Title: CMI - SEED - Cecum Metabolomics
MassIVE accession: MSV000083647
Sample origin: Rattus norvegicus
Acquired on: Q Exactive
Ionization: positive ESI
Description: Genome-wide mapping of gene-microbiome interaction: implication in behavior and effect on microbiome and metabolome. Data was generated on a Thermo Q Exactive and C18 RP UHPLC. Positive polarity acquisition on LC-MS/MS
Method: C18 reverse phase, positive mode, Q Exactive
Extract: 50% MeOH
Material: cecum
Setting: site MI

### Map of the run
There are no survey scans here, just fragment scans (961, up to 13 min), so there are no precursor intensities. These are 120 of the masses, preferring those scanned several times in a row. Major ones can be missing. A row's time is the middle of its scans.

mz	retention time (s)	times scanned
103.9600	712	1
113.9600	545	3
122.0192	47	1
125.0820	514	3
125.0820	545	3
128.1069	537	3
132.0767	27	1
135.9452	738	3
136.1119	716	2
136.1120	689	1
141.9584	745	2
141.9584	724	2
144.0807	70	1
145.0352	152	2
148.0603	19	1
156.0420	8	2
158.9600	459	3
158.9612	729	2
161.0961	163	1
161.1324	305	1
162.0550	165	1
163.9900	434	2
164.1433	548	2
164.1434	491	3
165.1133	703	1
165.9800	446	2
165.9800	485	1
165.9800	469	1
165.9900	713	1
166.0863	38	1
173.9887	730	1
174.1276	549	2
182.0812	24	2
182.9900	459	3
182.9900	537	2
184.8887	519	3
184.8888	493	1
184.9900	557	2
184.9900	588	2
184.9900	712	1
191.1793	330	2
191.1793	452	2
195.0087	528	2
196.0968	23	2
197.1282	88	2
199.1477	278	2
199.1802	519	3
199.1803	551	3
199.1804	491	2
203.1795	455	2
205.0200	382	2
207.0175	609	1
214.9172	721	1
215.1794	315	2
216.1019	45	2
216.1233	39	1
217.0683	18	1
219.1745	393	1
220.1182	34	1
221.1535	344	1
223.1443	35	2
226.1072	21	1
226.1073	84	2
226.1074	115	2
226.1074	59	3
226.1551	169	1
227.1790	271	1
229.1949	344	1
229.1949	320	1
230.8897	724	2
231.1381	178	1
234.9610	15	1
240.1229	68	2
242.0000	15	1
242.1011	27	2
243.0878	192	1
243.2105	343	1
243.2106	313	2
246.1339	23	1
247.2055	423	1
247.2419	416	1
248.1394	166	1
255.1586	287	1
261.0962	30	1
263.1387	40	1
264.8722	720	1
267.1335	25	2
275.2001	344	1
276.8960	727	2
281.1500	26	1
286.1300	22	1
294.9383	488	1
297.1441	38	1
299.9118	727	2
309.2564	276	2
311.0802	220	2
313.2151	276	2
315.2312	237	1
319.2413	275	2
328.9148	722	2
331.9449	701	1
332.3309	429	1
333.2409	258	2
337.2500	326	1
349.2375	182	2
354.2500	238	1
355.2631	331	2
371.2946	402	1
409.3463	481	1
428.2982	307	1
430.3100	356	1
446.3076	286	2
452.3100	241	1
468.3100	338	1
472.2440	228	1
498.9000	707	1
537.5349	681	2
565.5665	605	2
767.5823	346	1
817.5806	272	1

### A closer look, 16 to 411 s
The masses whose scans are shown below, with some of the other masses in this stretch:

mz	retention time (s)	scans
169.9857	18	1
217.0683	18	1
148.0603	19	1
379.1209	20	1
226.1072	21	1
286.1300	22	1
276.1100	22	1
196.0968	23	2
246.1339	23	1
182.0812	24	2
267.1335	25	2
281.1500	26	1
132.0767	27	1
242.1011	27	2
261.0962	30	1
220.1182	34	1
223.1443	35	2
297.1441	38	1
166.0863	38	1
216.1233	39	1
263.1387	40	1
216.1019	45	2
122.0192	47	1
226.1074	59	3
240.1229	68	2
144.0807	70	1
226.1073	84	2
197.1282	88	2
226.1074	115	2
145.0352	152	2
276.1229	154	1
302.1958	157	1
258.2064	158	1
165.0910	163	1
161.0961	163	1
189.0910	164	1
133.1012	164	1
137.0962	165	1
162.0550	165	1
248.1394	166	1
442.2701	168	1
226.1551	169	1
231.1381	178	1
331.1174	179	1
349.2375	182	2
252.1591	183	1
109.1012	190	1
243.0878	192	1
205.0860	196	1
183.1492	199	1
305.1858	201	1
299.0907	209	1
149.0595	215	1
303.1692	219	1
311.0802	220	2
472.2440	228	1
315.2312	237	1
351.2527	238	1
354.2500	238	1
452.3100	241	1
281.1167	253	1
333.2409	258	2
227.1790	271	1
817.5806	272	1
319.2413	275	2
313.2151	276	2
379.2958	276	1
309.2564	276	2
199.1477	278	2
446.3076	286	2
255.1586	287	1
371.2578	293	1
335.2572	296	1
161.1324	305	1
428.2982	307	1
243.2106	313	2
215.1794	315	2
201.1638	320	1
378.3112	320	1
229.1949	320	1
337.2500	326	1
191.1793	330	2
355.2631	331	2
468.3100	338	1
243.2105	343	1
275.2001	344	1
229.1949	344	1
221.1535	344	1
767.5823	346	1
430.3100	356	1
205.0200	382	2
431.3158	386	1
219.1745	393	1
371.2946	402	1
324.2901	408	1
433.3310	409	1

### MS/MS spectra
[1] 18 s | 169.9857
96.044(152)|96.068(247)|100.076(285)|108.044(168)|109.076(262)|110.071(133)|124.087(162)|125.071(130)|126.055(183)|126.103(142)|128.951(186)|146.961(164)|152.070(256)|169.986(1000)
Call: Formula: undetermined. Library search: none.

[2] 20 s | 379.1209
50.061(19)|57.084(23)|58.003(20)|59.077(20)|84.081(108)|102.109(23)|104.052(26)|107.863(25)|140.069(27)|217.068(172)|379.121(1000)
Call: Mass differences fit C6H10O5 to 217.068. Small ions: 84.081 C5H10N+. Formula: undetermined. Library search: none.

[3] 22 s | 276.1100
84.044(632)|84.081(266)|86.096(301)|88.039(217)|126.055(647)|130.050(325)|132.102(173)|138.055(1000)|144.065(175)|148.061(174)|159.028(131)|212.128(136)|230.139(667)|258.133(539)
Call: Small ions: 148.061 C5H10NO4+, 144.065 C6H10NO3+, 138.055 C7H8NO2+, 132.102 C6H14NO2+, 130.050 C5H8NO3+, 126.055 C6H8NO2+, 88.039 C3H6NO2+, 86.096 C5H12N+, 84.081 C5H10N+, 84.044 C4H6NO+. Formula: undetermined. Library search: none.

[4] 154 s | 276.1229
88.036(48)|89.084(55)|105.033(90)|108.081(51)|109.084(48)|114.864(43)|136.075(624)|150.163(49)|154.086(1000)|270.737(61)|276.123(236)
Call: Ion C15H18NO4+, likely [M+H]+ of C15H17NO4; structure open. (p = 0.97).
Fragment ions: 105.033 C7H5O+ loss of C8H13NO3; 108.081 C7H10N+ loss of C8H8O4; 136.075 C8H10NO+ loss of C7H8O3; 154.086 C8H12NO2+ loss of C7H6O2; 276.123 C15H18NO4+ (precursor)
Ranked candidates for C15H17NO4 [M+H]+: 0.44 3-benzoyloxy-8-azabicyclo[3.2.1]octane-2-carboxylic acid, O=C(OC1CC2CCC(N2)C1C(=O)O)c1ccccc1; 0.56 something else

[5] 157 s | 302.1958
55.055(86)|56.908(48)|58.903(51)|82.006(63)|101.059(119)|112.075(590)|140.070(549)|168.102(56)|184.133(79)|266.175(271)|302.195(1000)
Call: Ion C15H28NO5+, likely [M+H]+ of C15H27NO5; structure open. (p = 0.90).
Fragment ions: 55.055 C4H7+; 82.006 C4H2O2+•; 101.059 C5H9O2+; 112.075 C6H10NO+ loss of C9H18O4; 140.070 C7H10NO2+ loss of C8H18O3; 168.102 C9H14NO2+ loss of C6H14O3; 184.133 C10H18NO2+ loss of C5H10O3; 266.175 C15H24NO3+ loss of 2 H2O; 302.195 C15H28NO5+ (precursor)

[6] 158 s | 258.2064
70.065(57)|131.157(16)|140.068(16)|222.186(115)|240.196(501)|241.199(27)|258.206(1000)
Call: Ion C14H28NO3+, likely [M+H]+ of C14H27NO3; structure open. (p = 0.94).
Fragment ions: 70.065 C4H8N+ loss of C10H20O3; 222.186 C14H24NO+ loss of 2 H2O; 240.196 C14H26NO2+ loss of H2O; 258.206 C14H28NO3+ (precursor)
Ranked candidates for C14H27NO3 [M+H]+: 0.21 CC1NC(CCCCCCCC(=O)O)CCC1O; 0.79 something else

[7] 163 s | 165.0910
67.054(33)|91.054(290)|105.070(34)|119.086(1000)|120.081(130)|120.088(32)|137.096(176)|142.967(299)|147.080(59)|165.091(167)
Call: The ion is best explained as C10H13O2+.
Fragment ions: 91.054 C7H7+ loss of C3H6O2; 119.086 C9H11+ loss of CH2O2; 137.096 C9H13O+ loss of CO; 147.080 C10H11O+ loss of H2O; 165.091 C10H13O2+ (precursor)

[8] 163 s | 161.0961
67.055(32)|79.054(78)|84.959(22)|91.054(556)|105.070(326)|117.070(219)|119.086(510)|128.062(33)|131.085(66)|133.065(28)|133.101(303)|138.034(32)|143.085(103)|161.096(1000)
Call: Composition C11H13O+; not identified further. (p = 1.00).
Fragment ions: 67.055 C5H7+ loss of C6H6O; 79.054 C6H7+ loss of C5H6O; 91.054 C7H7+ loss of C4H6O; 105.070 C8H9+ loss of C3H4O; 117.070 C9H9+ loss of C2H4O; 119.086 C9H11+ loss of C2H2O; 131.085 C10H11+ loss of CH2O; 133.065 C9H9O+ loss of C2H4; 133.101 C10H13+ loss of CO; 143.085 C11H11+ loss of H2O; 161.096 C11H13O+ (precursor)

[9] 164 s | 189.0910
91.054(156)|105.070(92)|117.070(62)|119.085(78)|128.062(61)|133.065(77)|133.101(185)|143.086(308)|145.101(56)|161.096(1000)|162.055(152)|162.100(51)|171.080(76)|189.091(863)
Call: Composition C12H13O2+; not identified further. (p = 1.00).
Fragment ions: 91.054 C7H7+ loss of C5H6O2; 105.070 C8H9+ loss of C4H4O2; 117.070 C9H9+ loss of C3H4O2; 119.085 C9H11+ loss of C3H2O2; 133.065 C9H9O+ loss of C3H4O; 133.101 C10H13+ loss of C2O2; 143.086 C11H11+ loss of CH2O2; 145.101 C11H13+ loss of CO2; 161.096 C11H13O+ loss of CO; 171.080 C12H11O+ loss of H2O; 189.091 C12H13O2+ (precursor)
Ranked candidates for C12H14O3 [M+H-H2O]+: 0.07 7-(5-oxocyclopenten-1-yl)hept-5-ynoic acid, O=C(O)CCCC#CCC1=CCCC1=O; 0.03 9-butylidene-8,10-dioxatricyclo[4.3.1.01,6]dec-4-en-7-one, CCCC=C1OC(=O)C23C=CCCC12O3; 0.90 something else

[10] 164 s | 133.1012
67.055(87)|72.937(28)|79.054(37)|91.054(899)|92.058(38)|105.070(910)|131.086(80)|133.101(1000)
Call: Composition C10H13+; not identified further. (p = 1.00).
Fragment ions: 67.055 C5H7+ loss of C5H6; 79.054 C6H7+ loss of C4H6; 91.054 C7H7+ loss of C3H6; 105.070 C8H9+ loss of C2H4; 133.101 C10H13+ (precursor)

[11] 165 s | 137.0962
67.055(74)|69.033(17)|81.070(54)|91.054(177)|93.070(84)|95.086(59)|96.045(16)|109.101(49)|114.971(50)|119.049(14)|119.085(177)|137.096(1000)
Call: Composition C9H13O+; not identified further. (p = 1.00).
Fragment ions: 67.055 C5H7+ loss of C4H6O; 69.033 C4H5O+ loss of C5H8; 81.070 C6H9+ loss of C3H4O; 91.054 C7H7+ loss of C2H6O; 93.070 C7H9+ loss of C2H4O; 95.086 C7H11+ loss of C2H2O; 109.101 C8H13+ loss of CO; 119.085 C9H11+ loss of H2O; 137.096 C9H13O+ (precursor)

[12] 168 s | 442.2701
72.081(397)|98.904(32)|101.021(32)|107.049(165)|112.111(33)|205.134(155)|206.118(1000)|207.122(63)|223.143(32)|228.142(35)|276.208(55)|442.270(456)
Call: Ion C25H36N3O4+, likely [M+H]+ of C25H35N3O4; structure open. (p = 0.94).
Fragment ions: 72.081 C4H10N+; 107.049 C7H7O+; 205.134 C12H17N2O+; 206.118 C12H16NO2+; 442.270 C25H36N3O4+ (precursor)
Ranked candidates for C25H35N3O4 [M+H]+: 0.17 NCCCCN(CCCNC(=O)CCc1ccc(O)cc1)C(=O)CCc1ccc(O)cc1 (in silico); 0.03 O=C(CCc1ccc(O)cc1)NCCCCNCCCNC(=O)CCc1ccc(O)cc1 (in silico); 0.80 something else

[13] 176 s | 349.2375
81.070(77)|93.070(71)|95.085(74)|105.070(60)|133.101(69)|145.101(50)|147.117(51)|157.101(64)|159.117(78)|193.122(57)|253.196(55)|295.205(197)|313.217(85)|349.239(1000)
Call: Ion C21H33O4+, likely [M+H]+ of C21H32O4; structure open. (p = 0.89).
Fragment ions: 81.070 C6H9+; 93.070 C7H9+; 95.085 C7H11+; 105.070 C8H9+; 133.101 C10H13+; 145.101 C11H13+; 147.117 C11H15+; 157.101 C12H13+ loss of C9H20O4; 159.117 C12H15+ loss of C9H18O4; 193.122 C12H17O2+ loss of C9H16O2; 253.196 C19H25+; 295.205 C21H27O+ loss of 3 H2O; 313.217 C21H29O2+ loss of 2 H2O; 349.239 C21H33O4+ (precursor)
Ranked candidates for C21H32O4 [M+H]+: 0.39 CC(=O)C1(O)CCC2C3CCC4CC(O)CCC4(C)C3C(=O)CC21C; 0.13 17alpha,21-Dihydroxypregnenolone, CC12CCC(O)CC1=CCC1C2CCC2(C)C1CCC2(O)C(=O)CO; 0.09 CC(=O)C1CCC2C3CCC4CC(O)C(O)CC4(C)C3C(=O)CC12C; 0.08 16alpha,17alpha-dihydroxypregnenolone, CC(=O)C1(O)C(O)CC2C3CC=C4CC(O)CCC4(C)C3CCC21C; 0.08 CC12CCC(O)CC1=C(O)CC1C2CCC2(C)C(C(=O)CO)CCC12; 0.23 something else

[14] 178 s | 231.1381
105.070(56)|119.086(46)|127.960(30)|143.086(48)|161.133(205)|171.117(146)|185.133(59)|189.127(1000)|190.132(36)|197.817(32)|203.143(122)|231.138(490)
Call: Composition C15H19O2+; not identified further. (p = 1.00).
Fragment ions: 105.070 C8H9+ loss of C7H10O2; 119.086 C9H11+ loss of C6H8O2; 143.086 C11H11+ loss of C4H8O2; 161.133 C12H17+ loss of C3H2O2; 171.117 C13H15+ loss of C2H4O2; 185.133 C14H17+ loss of CH2O2; 189.127 C13H17O+ loss of C2H2O; 203.143 C14H19O+ loss of CO; 231.138 C15H19O2+ (precursor)

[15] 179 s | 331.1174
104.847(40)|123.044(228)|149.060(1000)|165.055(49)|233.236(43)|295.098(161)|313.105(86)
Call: Ion C18H19O6+, likely [M+H]+ of C18H18O6; structure open. (p = 0.98).
Fragment ions: 123.044 C7H7O2+; 149.060 C9H9O2+ loss of C9H10O4; 165.055 C9H9O3+ loss of C9H10O3
Ranked candidates for C18H18O6 [M+H]+: 0.13 3,4-bis[(3,4-dihydroxyphenyl)methyl]oxolan-2-one, O=C1OCC(Cc2ccc(O)c(O)c2)C1Cc1ccc(O)c(O)c1; 0.06 O=C1OCC(Cc2cc(O)cc(O)c2)C1Cc1cc(O)cc(O)c1 (in silico); 0.81 something else

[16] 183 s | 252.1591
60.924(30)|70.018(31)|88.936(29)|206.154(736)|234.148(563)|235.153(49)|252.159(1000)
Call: Ion C14H22NO3+, likely [M+H]+ of C14H21NO3; structure open. (p = 0.93).
Fragment ions: 206.154 C13H20NO+ loss of CH2O2; 234.148 C14H20NO2+ loss of H2O; 252.159 C14H22NO3+ (precursor)
Ranked candidates for C14H21NO3 [M+H]+: 0.10 CC(C)CC(NCCc1ccc(O)cc1)C(=O)O; 0.06 8-(5-hydroxy-6-methyl-2-pyridinyl)octanoic acid, Cc1nc(CCCCCCCC(=O)O)ccc1O; 0.05 2-[(2-hydroxy-2-phenylethyl)amino]-4-methylpentanoic acid, CC(C)CC(NCC(O)c1ccccc1)C(=O)O; 0.79 something else

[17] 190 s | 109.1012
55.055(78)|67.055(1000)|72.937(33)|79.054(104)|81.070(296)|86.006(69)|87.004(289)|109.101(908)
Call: Composition C8H13+; not identified further. (p = 1.00).
Fragment ions: 55.055 C4H7+ loss of C4H6; 67.055 C5H7+ loss of C3H6; 79.054 C6H7+ loss of C2H6; 81.070 C6H9+ loss of C2H4; 109.101 C8H13+ (precursor)

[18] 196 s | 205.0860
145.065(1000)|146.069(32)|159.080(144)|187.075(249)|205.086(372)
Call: Composition C12H13O3+; not identified further. (p = 1.00).
Fragment ions: 145.065 C10H9O+ loss of C2H4O2; 159.080 C11H11O+ loss of CH2O2; 187.075 C12H11O2+ loss of H2O; 205.086 C12H13O3+ (precursor)

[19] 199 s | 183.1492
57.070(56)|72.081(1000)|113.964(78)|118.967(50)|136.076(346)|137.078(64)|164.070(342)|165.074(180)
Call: Composition C10H19N2O+; not identified further. (p = 0.98).
Fragment ions: 57.070 C4H9+ loss of C6H10N2O; 72.081 C4H10N+ loss of C6H9NO

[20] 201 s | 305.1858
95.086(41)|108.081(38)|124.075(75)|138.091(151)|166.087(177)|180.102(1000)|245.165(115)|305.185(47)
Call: Composition C17H25N2O3+; not identified further. (p = 0.98).
Fragment ions: 95.086 C7H11+; 124.075 C7H10NO+ loss of C10H15NO2; 138.091 C8H12NO+ loss of C9H13NO2; 166.087 C9H12NO2+ loss of C8H13NO; 180.102 C10H14NO2+ loss of C7H11NO; 245.165 C15H21N2O+ loss of C2H4O2; 305.185 C17H25N2O3+ (precursor)

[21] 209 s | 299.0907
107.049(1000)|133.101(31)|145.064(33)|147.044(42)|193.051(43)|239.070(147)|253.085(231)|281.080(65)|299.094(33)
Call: Composition C17H15O5+; not identified further. (p = 1.00).
Fragment ions: 107.049 C7H7O+ loss of C10H8O4; 147.044 C9H7O2+ loss of C8H8O3; 239.070 C15H11O3+ loss of C2H4O2; 253.085 C16H13O3+ loss of CH2O2; 281.080 C17H13O4+ loss of H2O; 299.094 C17H15O5+ (precursor)

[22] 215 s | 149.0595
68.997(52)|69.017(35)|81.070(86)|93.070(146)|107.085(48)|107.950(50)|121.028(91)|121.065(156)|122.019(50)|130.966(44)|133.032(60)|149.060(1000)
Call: Composition C9H9O2+; not identified further. (p = 1.00).
Fragment ions: 68.997 C3HO2+ loss of C6H8; 93.070 C7H9+ loss of C2O2; 121.028 C7H5O2+ loss of C2H4; 121.065 C8H9O+ loss of CO; 149.060 C9H9O2+ (precursor)

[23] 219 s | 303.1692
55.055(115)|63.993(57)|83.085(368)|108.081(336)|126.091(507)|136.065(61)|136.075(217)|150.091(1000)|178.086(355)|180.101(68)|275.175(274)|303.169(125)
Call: Composition C17H23N2O3+; not identified further. (p = 0.99).
Fragment ions: 55.055 C4H7+; 83.085 C6H11+; 108.081 C7H10N+ loss of C10H13NO3; 126.091 C7H12NO+ loss of C10H11NO2; 136.075 C8H10NO+ loss of C9H13NO2; 150.091 C9H12NO+ loss of C8H11NO2; 178.086 C10H12NO2+ loss of C7H11NO; 180.101 C10H14NO2+ loss of C7H9NO; 275.175 C16H23N2O2+ loss of CO; 303.169 C17H23N2O3+ (precursor)

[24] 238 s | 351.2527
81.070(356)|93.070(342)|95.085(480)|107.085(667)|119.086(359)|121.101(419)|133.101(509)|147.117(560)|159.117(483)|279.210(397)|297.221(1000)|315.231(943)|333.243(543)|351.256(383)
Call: Ion C21H35O4+, likely [M+H]+ of C21H34O4; structure open. (p = 0.95).
Fragment ions: 81.070 C6H9+; 93.070 C7H9+; 95.085 C7H11+; 107.085 C8H11+; 119.086 C9H11+; 121.101 C9H13+; 133.101 C10H13+; 147.117 C11H15+; 159.117 C12H15+ loss of C9H20O4; 279.210 C21H27+; 297.221 C21H29O+ loss of 3 H2O; 315.231 C21H31O2+ loss of 2 H2O; 333.243 C21H33O3+ loss of H2O; 351.256 C21H35O4+ (precursor)
Ranked candidates for C21H34O4 [M+H]+: 0.30 3alpha,20alpha,21-Trihydroxy-5beta-pregnane-11-one, CC12CC(=O)C3C(CCC4CC(O)CCC43C)C1CCC2C(O)CO; 0.07 Pregnanetriolone, CC(O)C1(O)CCC2C3CCC4CC(O)CCC4(C)C3C(=O)CC21C; 0.63 something else

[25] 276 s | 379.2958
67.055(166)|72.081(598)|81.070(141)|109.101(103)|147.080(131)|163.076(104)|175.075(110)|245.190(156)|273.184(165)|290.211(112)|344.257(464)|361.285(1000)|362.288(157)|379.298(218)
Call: Ion C22H39N2O3+, likely [M+H]+ of C22H38N2O3; structure open. (p = 0.90).
Fragment ions: 67.055 C5H7+; 72.081 C4H10N+; 81.070 C6H9+; 109.101 C8H13+; 147.080 C10H11O+; 163.076 C10H11O2+; 175.075 C11H11O2+; 245.190 C17H25O+ loss of C5H14N2O2; 290.211 C18H28NO2+ loss of C4H11NO; 344.257 C22H34NO2+ loss of H2O + NH3; 361.285 C22H37N2O2+ loss of H2O; 379.298 C22H39N2O3+ (precursor)

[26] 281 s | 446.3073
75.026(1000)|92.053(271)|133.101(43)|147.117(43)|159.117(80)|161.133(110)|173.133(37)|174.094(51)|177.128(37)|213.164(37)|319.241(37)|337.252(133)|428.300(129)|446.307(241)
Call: Tentative composition C27H44NO2S+. (p = 0.51).
Fragment ions: 75.026 C3H7S+; 92.053 C3H10NS+; 133.101 C10H13+; 147.117 C11H15+; 159.117 C12H15+; 161.133 C12H17+; 174.094 C8H16NOS+; 337.252 C24H33O+; 446.307 C27H44NO2S+ (precursor)
Ranked candidates for C27H45NO3S [M+H-H2O]+: 0.14 CSCCNC(=O)CCC(C)C1CCC2C3C(=O)CC4CC(O)CCC4(C)C3CCC12C (in silico); 0.86 something else

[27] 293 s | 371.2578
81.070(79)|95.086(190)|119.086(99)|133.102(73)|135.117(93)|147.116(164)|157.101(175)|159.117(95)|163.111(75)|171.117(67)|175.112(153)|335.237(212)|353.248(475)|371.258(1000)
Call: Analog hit: Muricholic acid | CC(CCC(=O)O)C1CCC2C3C(O)C(O)C4CC(O)CCC4(C)C3CCC12C | [M+H-2H2O]+ | delta -2.0157 | -H2. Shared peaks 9, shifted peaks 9. That gives C24H35O3+. Treat the relationship as a lead only.
Fragment ions: 81.070 C6H9+; 95.086 C7H11+; 119.086 C9H11+; 133.102 C10H13+; 135.117 C10H15+; 147.116 C11H15+; 157.101 C12H13+; 159.117 C12H15+; 163.111 C11H15O+; 171.117 C13H15+; 175.112 C12H15O+ loss of C12H20O2; 335.237 C24H31O+ loss of 2 H2O; 353.248 C24H33O2+ loss of H2O; 371.258 C24H35O3+ (precursor)

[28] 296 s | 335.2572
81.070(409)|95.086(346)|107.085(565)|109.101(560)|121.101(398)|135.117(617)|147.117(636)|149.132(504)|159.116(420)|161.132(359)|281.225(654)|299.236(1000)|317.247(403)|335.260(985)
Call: Level 3: C21H34O3 | [M+H]+ | 11-Keto-pregnanediol or isomer | CC(O)C1CCC2C3CCC4CC(O)CCC4(C)C3C(=O)CC12C.
Fragment ions: 95.086 C7H11+; 107.085 C8H11+; 109.101 C8H13+; 121.101 C9H13+; 135.117 C10H15+; 147.117 C11H15+ loss of C10H20O3; 149.132 C11H17+ loss of C10H18O3; 159.116 C12H15+ loss of C9H20O3; 161.132 C12H17+ loss of C9H18O3; 281.225 C21H29+ loss of 3 H2O; 299.236 C21H31O+ loss of 2 H2O; 317.247 C21H33O2+ loss of H2O; 335.260 C21H35O3+ (precursor)

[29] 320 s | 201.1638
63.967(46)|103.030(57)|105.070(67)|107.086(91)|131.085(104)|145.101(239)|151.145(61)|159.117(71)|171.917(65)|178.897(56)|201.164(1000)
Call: Composition C15H21+; not identified further. (p = 0.99).
Fragment ions: 105.070 C8H9+ loss of C7H12; 107.086 C8H11+ loss of C7H10; 131.085 C10H11+ loss of C5H10; 145.101 C11H13+ loss of C4H8; 159.117 C12H15+ loss of C3H6; 201.164 C15H21+ (precursor)

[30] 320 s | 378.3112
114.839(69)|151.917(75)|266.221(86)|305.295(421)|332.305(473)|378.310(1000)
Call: Composition C22H40N3O2+; not identified further. (p = 0.92).
Fragment ions: 305.295 C20H37N2+ loss of C2H3NO2; 332.305 C21H38N3+ loss of CH2O2; 378.310 C22H40N3O2+ (precursor)

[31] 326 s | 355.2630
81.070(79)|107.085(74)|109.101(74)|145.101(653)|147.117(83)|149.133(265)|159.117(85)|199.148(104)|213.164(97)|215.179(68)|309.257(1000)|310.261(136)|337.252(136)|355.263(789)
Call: Composition C24H35O2+; not identified further. (p = 1.00).
Fragment ions: 81.070 C6H9+; 107.085 C8H11+; 109.101 C8H13+; 145.101 C11H13+; 147.117 C11H15+; 149.133 C11H17+; 159.117 C12H15+ loss of C12H20O2; 199.148 C15H19+ loss of C9H16O2; 213.164 C16H21+ loss of C8H14O2; 215.179 C16H23+ loss of C8H12O2; 309.257 C23H33+ loss of CH2O2; 337.252 C24H33O+ loss of H2O; 355.263 C24H35O2+ (precursor)

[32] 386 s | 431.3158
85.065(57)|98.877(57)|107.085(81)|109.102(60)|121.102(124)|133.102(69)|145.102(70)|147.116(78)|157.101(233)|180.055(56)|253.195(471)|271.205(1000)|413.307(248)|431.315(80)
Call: Composition C27H43O4+; not identified further. (p = 1.00). Likely class: Steroids and steroid derivatives.
Fragment ions: 85.065 C5H9O+; 107.085 C8H11+; 109.102 C8H13+; 121.102 C9H13+; 133.102 C10H13+; 145.102 C11H13+; 147.116 C11H15+; 157.101 C12H13+; 253.195 C19H25+ loss of C8H18O4; 271.205 C19H27O+ loss of C8H16O3; 431.315 C27H43O4+ (precursor)

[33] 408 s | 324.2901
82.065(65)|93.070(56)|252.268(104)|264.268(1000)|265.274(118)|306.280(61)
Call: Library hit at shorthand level: Cer 18:1;O2/2:0 | C20H39NO3 | [M+H-H2O]+. Double-bond positions are not determined.
Fragment ions: 93.070 C7H9+; 252.268 C17H34N+ loss of C3H4O2; 264.268 C18H34N+ loss of C2H4O2; 306.280 C20H36NO+ loss of H2O

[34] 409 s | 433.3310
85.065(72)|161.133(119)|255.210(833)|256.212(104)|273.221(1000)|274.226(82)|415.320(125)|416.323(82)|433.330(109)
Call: Composition C27H45O4+; not identified further. (p = 1.00).
Fragment ions: 85.065 C5H9O+; 161.133 C12H17+; 255.210 C19H27+ loss of C8H18O4; 273.221 C19H29O+ loss of C8H16O3; 415.320 C27H43O3+ loss of H2O; 433.330 C27H45O4+ (precursor)

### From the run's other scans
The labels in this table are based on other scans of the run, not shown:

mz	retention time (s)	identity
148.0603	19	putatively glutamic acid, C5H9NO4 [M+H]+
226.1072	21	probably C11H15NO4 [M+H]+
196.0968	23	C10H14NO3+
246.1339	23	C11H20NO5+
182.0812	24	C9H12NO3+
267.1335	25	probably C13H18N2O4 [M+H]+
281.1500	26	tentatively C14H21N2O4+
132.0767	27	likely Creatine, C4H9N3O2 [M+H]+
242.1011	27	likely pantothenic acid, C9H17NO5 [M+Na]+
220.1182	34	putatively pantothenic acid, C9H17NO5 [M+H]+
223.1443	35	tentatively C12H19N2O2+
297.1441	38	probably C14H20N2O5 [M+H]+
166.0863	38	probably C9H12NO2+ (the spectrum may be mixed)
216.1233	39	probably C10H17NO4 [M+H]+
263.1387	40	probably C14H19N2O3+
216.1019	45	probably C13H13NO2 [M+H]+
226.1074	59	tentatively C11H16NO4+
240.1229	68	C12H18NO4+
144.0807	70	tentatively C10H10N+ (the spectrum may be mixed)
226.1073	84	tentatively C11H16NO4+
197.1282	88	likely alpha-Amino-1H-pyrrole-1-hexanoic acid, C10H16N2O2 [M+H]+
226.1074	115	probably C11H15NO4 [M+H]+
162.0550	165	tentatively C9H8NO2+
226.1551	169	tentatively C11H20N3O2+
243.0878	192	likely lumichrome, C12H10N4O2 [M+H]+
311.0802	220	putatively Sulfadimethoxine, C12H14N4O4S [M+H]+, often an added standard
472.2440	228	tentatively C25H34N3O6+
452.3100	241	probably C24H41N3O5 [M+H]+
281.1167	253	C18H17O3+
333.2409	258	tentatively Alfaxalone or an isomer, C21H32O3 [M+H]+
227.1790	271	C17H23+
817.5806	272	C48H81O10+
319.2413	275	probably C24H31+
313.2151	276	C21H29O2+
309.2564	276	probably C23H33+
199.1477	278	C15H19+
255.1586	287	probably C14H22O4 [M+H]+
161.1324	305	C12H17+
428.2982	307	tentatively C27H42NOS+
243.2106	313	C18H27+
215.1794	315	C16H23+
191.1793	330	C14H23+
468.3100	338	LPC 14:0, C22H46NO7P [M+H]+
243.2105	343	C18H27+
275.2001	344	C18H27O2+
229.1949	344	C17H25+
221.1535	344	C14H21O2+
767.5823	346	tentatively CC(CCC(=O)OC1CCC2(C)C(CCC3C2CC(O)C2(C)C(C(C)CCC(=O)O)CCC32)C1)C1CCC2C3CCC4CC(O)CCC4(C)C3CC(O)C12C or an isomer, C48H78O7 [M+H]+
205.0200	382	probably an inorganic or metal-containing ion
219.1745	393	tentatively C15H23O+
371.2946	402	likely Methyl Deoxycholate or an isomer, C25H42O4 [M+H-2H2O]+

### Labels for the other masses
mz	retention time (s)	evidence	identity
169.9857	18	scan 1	unassigned
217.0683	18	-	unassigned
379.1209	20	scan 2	unassigned
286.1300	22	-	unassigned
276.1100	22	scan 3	unassigned
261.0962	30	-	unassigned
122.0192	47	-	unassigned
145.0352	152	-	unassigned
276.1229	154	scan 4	probably C15H17NO4 [M+H]+
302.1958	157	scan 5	probably C15H27NO5 [M+H]+
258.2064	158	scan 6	probably C14H27NO3 [M+H]+
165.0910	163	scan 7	C10H13O2+
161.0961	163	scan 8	C11H13O+
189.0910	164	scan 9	C12H13O2+
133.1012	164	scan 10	C10H13+
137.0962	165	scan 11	C9H13O+
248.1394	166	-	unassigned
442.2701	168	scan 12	probably C25H35N3O4 [M+H]+
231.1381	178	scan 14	C15H19O2+
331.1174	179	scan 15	probably C18H18O6 [M+H]+
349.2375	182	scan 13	probably C21H32O4 [M+H]+
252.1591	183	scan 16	probably C14H21NO3 [M+H]+
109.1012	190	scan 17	C8H13+
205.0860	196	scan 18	C12H13O3+
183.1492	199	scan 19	C10H19N2O+
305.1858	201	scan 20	C17H25N2O3+
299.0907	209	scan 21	C17H15O5+
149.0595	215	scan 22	C9H9O2+
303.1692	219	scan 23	C17H23N2O3+
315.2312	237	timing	probably [M+H-2H2O]+ of the molecule that gives 351.2527 (C21H34O4)
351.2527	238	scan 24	probably C21H34O4 [M+H]+
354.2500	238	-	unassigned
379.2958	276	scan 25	probably C22H38N2O3 [M+H]+
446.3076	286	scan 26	tentatively C27H44NO2S+
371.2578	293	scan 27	C24H35O3+
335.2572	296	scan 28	tentatively 11-Keto-pregnanediol or an isomer, C21H34O3 [M+H]+
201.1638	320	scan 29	C15H21+
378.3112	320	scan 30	C22H40N3O2+
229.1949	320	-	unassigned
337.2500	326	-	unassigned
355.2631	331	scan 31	C24H35O2+
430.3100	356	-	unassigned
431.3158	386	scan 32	C27H43O4+
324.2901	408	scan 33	putatively Cer 18:1;O2/2:0, C20H39NO3 [M+H-H2O]+
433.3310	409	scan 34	C27H45O4+

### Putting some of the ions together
- At 238 s, 2 masses probably come from one molecule, C21H34O4: 351.2527 [M+H]+ and 315.2312 [M+H-2H2O]+.